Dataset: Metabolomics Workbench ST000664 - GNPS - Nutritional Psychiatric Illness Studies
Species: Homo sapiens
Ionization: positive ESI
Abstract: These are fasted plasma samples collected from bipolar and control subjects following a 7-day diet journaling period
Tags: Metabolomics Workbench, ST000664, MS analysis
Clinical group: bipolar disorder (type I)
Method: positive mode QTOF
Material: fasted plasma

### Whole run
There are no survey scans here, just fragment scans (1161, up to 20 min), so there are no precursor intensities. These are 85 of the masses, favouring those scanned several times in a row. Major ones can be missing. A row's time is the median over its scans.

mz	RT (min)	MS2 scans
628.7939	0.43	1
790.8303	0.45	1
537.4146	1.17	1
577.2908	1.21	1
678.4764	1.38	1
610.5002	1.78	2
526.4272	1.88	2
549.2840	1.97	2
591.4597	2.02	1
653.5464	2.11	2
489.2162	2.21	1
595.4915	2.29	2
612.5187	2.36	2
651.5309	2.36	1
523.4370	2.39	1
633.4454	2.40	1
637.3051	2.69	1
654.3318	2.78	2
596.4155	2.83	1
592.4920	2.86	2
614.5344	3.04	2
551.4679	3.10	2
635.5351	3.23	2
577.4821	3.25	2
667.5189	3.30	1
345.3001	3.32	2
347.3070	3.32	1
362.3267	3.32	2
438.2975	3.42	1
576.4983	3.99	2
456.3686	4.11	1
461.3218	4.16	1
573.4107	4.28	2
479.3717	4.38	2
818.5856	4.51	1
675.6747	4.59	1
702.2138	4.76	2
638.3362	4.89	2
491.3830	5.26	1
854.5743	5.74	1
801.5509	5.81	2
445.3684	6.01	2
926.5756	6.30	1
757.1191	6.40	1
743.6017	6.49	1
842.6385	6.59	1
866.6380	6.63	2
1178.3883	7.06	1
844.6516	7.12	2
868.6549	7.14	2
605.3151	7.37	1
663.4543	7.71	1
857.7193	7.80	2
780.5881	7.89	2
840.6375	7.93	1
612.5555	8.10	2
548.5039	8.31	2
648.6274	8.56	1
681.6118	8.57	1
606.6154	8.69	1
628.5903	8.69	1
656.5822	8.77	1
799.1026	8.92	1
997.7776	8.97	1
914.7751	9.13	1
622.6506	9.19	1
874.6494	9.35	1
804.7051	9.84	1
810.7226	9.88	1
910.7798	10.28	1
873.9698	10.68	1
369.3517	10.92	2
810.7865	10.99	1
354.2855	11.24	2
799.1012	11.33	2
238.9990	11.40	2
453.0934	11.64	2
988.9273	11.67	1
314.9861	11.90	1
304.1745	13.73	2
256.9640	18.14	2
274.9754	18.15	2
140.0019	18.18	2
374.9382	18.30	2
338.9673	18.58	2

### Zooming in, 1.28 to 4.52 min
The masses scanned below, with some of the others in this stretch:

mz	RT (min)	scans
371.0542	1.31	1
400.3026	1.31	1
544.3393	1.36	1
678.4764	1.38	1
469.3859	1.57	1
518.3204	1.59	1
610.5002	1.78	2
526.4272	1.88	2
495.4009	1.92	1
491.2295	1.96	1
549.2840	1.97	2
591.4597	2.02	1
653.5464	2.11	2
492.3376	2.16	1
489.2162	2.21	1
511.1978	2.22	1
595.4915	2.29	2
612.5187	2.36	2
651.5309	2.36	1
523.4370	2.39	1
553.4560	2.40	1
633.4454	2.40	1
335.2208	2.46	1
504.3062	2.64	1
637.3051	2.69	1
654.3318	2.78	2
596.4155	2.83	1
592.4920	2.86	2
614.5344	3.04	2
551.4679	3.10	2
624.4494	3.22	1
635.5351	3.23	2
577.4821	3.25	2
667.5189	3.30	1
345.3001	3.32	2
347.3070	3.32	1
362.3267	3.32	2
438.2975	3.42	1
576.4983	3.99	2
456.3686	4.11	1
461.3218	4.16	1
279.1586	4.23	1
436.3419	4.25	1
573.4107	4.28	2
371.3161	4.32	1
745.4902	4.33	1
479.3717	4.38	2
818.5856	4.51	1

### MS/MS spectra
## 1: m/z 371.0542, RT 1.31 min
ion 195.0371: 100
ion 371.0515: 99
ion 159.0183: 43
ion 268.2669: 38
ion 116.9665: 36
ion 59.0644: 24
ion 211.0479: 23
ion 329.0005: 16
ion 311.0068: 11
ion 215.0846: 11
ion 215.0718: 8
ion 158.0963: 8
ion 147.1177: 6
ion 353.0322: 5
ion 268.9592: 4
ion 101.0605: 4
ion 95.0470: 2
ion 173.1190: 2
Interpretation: Reads as metal adduct ion. A better scan would help confirm this. (p = 0.76)

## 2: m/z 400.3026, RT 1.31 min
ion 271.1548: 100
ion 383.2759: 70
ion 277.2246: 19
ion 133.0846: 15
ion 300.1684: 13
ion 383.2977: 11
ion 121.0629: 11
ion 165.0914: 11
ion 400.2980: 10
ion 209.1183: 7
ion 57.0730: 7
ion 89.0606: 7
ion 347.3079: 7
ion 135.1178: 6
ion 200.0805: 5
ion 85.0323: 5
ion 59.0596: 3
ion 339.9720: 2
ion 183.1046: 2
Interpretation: Low-mass fragments fit 135.1178 C10H15+, 89.0606 C4H9O2+.

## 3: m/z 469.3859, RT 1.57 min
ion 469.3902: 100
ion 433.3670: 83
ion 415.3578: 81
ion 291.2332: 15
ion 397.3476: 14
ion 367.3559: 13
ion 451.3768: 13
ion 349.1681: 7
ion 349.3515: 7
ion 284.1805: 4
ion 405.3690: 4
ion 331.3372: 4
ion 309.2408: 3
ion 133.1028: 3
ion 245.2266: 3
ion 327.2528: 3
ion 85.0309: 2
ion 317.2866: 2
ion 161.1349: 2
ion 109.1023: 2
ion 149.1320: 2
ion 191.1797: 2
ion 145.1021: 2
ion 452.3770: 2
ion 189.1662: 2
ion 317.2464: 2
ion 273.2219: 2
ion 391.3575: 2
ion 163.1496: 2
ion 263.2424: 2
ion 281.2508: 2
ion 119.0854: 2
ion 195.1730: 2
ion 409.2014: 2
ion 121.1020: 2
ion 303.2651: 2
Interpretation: Ranked ion formulas (unconfirmed): C28H53O5+, score 0.83. If right, neutral C28H52O5, [M+H]+. Under C28H53O5+: assigned ions: 433.3670 C28H49O3+, 415.3578 C28H47O2+, 397.3476 C28H45O+, 331.3372 C24H43+. Losses from the precursor: H2O to 451.3768, 2 H2O to 433.3670.

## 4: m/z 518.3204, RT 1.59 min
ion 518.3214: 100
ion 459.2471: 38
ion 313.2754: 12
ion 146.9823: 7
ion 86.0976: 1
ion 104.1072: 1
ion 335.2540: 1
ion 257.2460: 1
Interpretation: Tentatively the lipid LPC 16:0 (C24H50NO7P, [M+Na]+). (p = 0.64).
Peaks:
146.9823: C2H5NaO4P+
313.2754: C19H37O3+
459.2471: C21H41NaO7P+ (C3H9N lost)
518.3214: C24H50NNaO7P+ precursor

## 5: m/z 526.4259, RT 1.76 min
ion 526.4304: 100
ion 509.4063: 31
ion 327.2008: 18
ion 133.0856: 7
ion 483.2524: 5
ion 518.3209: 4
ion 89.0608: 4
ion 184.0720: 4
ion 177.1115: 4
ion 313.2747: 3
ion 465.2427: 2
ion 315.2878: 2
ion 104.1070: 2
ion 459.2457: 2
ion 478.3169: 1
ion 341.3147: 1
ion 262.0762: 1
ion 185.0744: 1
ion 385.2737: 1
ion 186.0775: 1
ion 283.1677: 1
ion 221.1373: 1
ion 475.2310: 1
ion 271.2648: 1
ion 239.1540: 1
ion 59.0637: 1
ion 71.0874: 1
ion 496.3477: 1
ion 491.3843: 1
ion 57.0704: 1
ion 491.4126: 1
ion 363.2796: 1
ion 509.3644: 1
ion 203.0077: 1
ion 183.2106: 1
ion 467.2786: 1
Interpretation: Low-mass fragments fit 104.1070 C5H14NO+, 89.0608 C4H9O2+.

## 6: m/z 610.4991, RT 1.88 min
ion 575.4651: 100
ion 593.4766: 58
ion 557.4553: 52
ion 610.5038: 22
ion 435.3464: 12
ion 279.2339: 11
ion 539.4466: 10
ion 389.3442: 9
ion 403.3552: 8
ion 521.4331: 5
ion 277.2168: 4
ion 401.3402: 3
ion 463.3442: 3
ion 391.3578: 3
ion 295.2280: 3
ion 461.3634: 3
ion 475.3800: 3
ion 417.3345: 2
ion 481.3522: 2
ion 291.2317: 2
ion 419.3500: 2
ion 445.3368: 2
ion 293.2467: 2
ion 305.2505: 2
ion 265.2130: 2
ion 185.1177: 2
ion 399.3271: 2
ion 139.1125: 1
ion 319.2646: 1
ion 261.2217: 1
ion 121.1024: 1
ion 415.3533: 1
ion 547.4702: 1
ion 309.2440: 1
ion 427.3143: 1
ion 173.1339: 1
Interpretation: Likely formula C36H64O6 ([M+NH4]+, ion C36H68NO6+). (p = 0.98).
Peaks:
279.2339: C18H31O2+
389.3442: C26H45O2+
435.3464: C27H47O4+ (C9H21NO2 lost)
539.4466: C36H59O3+
557.4553: C36H61O4+ (2 H2O + NH3 lost)
593.4766: C36H65O6+ (NH3 lost)
610.5038: C36H68NO6+ precursor

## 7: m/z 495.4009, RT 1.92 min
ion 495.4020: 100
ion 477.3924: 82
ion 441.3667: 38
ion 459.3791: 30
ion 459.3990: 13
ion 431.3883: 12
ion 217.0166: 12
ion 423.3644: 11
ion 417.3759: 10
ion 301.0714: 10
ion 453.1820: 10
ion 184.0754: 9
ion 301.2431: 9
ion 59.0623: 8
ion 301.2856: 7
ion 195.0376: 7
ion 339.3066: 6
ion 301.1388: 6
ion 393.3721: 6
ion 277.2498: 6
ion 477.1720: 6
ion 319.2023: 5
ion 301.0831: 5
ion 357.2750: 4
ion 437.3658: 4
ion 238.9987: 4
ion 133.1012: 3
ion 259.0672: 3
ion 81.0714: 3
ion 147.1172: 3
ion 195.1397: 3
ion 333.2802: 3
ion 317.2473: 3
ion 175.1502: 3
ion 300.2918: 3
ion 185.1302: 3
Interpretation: Losses from the precursor: H2O to 477.3924, CH2O2 + H2O to 431.3883.

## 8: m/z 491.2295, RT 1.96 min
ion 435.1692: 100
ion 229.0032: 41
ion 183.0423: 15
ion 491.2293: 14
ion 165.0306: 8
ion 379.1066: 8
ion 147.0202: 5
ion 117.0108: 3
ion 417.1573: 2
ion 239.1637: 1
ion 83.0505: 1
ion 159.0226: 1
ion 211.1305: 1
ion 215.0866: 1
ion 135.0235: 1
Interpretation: Tentative composition C23H41O7P2+. (p = 0.59).
Peaks:
147.0202: C5H8O3P+
165.0306: C5H10O4P+
229.0032: C5H11O6P2+
379.1066: C15H25O7P2+ (C8H16 lost)
435.1692: C19H33O7P2+ (C4H8 lost)
491.2293: C23H41O7P2+ precursor

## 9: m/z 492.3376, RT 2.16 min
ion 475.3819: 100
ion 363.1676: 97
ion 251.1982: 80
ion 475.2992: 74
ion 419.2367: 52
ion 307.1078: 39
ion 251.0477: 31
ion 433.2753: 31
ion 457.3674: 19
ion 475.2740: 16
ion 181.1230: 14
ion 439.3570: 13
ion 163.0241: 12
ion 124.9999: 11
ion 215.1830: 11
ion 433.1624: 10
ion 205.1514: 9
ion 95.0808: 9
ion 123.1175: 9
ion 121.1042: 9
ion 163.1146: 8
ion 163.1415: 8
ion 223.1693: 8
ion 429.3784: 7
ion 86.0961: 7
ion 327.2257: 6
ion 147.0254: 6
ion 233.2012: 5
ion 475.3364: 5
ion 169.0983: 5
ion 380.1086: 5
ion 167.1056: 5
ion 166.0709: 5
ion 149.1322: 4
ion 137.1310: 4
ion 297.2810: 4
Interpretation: Low-mass fragments fit 123.1175 C9H15+, 86.0961 C5H12N+.

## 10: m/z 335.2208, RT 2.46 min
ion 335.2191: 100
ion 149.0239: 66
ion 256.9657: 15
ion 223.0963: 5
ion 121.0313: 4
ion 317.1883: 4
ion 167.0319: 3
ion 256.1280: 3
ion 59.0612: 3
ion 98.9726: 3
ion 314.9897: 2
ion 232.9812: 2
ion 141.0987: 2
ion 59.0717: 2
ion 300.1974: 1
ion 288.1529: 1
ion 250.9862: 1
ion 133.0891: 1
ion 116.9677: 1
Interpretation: Ranked ion formulas (unconfirmed): C20H31O4+, score 0.24.

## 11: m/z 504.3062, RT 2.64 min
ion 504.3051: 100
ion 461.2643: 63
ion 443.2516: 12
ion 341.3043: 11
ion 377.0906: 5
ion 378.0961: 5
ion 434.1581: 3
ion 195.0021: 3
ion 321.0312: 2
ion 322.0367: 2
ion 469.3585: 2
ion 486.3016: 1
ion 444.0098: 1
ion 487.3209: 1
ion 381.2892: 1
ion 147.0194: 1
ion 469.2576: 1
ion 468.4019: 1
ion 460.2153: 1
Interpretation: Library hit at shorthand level: LPE 18:0 | C23H48NO7P | [M+Na]+. Branching and the place of the chain on the backbone are not determined. Belongs to lysophosphatidylethanolamine.
Peaks:
341.3043: C21H41O3+ (C2H7NNaO4P lost)
461.2643: C21H43NaO7P+ (C2H5N lost)
504.3051: C23H48NNaO7P+ precursor

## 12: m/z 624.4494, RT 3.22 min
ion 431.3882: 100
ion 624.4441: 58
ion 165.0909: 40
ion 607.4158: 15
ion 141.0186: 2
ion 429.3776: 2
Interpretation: Ranked ion formulas (unconfirmed): C32H68NO6P2+, score 0.10.

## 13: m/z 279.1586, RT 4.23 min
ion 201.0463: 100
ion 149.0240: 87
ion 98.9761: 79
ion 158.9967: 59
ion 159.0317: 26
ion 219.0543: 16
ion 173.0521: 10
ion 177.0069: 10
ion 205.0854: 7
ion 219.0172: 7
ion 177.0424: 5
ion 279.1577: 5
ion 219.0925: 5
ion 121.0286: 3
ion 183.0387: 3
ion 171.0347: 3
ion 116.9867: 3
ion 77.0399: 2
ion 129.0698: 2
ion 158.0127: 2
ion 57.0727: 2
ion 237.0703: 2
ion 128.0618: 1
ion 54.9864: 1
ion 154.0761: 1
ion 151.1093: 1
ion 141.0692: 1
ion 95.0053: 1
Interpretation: Likely calcium adduct ion: CaC10H27N2O4+. (p = 0.73)

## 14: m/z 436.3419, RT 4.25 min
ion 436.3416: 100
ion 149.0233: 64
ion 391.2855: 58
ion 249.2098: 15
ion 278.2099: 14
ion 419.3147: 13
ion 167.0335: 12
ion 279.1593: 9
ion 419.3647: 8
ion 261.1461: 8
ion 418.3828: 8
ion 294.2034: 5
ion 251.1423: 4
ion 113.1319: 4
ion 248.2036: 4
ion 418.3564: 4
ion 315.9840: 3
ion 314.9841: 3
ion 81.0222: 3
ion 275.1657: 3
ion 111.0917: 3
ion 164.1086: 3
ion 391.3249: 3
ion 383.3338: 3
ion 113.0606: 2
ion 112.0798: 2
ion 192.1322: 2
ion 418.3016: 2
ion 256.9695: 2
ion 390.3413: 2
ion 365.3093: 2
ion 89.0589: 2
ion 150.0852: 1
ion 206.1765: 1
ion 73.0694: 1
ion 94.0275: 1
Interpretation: Ion formula C26H46NO4+; adduct and structure open. (p = 0.98). Class: Benzene and substituted derivatives. A better scan would help confirm this.
Peaks:
113.1319: C8H17+
149.0233: C8H5O3+
167.0335: C8H7O4+
249.2098: C16H27NO+•
279.1593: C16H23O4+ (C10H23N lost)
391.2855: C24H39O4+ (C2H7N lost)
419.3147: C26H43O4+ (NH3 lost)
436.3416: C26H46NO4+ precursor

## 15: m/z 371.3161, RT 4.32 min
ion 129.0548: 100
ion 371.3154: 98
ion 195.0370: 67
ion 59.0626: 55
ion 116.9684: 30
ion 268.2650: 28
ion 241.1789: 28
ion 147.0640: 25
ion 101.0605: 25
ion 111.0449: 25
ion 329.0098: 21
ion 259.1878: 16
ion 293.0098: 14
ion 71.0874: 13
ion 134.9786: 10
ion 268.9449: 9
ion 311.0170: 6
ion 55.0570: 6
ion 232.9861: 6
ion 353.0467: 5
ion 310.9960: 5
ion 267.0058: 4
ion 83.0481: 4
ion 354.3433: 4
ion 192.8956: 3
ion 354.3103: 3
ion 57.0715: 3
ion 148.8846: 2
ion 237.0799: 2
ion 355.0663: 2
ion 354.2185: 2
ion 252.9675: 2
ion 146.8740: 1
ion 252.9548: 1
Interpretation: Ion formula C22H43O4+; adduct and structure open. A better scan would help confirm this.

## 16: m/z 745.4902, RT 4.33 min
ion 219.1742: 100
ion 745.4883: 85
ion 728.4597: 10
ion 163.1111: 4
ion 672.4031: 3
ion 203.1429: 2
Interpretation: Tentatively CC(C)(C)c1cc(Cn2c(=O)n(Cc3cc(C(C)(C)C)c(O)c(C(C)(C)C)c3)c(=O)n(Cc3cc(C(C)(C)C)c(O)c(C(C)(C)C)c3)c2=O)ccc1O (C44H61N3O6, [M+NH4]+). (p = 0.67). Class: Benzene and substituted derivatives.
Peaks:
219.1742: C15H23O+
745.4883: C44H65N4O6+ precursor
Candidates for C44H61N3O6 [M+NH4]+, with the chance of each:
CC(C)(C)c1cc(Cn2c(=O)n(Cc3cc(C(C)(C)C)c(O)c(C(C)(C)C)c3)c(=O)n(Cc3cc(C(C)(C)C)c(O)c(C(C)(C)C)c3)c2=O)ccc1O (67%)
none of these (33%)

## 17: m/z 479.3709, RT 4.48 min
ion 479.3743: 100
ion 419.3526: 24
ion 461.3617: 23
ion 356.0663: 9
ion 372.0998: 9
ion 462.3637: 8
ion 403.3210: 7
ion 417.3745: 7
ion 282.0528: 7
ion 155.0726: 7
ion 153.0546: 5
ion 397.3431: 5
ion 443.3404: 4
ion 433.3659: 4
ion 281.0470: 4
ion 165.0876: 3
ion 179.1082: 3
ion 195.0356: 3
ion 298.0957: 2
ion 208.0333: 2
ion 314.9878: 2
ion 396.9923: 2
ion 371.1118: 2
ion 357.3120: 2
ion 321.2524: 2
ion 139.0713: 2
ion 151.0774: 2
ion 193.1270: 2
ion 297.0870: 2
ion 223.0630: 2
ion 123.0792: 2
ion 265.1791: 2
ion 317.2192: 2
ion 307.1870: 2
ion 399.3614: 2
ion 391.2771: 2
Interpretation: Tentative composition C29H51O5+. A better scan would help confirm this.

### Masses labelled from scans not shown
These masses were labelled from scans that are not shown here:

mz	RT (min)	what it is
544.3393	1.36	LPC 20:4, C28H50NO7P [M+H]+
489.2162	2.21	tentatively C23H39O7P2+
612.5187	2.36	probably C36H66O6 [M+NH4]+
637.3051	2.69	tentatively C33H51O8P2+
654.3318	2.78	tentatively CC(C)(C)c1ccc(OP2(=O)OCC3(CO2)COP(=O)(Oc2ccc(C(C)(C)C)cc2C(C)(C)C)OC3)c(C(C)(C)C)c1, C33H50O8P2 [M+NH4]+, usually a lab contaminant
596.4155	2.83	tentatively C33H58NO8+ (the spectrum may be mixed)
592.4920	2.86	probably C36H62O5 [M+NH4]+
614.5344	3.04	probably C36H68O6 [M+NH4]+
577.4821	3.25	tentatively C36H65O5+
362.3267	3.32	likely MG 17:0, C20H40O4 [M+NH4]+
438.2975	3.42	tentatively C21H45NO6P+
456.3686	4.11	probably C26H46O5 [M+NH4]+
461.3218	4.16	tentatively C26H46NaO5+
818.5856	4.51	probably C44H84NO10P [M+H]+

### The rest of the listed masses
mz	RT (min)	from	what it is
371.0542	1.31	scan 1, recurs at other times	probably a metal adduct ion (perhaps background, or a peak's tail)
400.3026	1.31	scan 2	no label
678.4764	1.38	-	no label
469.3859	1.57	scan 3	no label
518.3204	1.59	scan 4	tentatively LPC 16:0, C24H50NO7P [M+Na]+
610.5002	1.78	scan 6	probably C36H64O6 [M+NH4]+
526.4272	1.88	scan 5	no label
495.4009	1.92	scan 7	no label
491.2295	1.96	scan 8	tentatively C23H41O7P2+
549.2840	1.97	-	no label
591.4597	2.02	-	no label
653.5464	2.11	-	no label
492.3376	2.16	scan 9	no label
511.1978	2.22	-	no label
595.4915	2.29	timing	probably [M+H]+ of the molecule that gives 612.5187 (C36H66O6)
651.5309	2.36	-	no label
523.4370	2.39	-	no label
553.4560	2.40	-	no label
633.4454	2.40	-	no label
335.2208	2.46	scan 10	no label
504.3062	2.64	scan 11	putatively LPE 18:0, C23H48NO7P [M+Na]+
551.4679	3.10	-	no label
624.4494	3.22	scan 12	no label
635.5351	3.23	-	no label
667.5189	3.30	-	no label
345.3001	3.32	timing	probably [M+H]+ of the molecule that gives 362.3267 (likely MG 17:0)
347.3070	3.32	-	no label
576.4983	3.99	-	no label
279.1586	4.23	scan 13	probably a calcium adduct ion
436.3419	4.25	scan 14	probably C26H46NO4+
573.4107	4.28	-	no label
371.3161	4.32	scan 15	probably C22H43O4+
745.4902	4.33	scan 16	tentatively CC(C)(C)c1cc(Cn2c(=O)n(Cc3cc(C(C)(C)C)c(O)c(C(C)(C)C)c3)c(=O)n(Cc3cc(C(C)(C)C)c(O)c(C(C)(C)C)c3)c2=O)ccc1O, C44H61N3O6 [M+NH4]+, usually a lab contaminant
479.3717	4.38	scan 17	tentatively C29H51O5+

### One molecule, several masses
- At 2.36 min, 2 masses probably come from one molecule, C36H66O6: 612.5187 [M+NH4]+ and 595.4915 [M+H]+.
- At 3.32 min, 2 masses probably come from one molecule, likely MG 17:0 (C20H40O4): 362.3267 [M+NH4]+ and 345.3001 [M+H]+.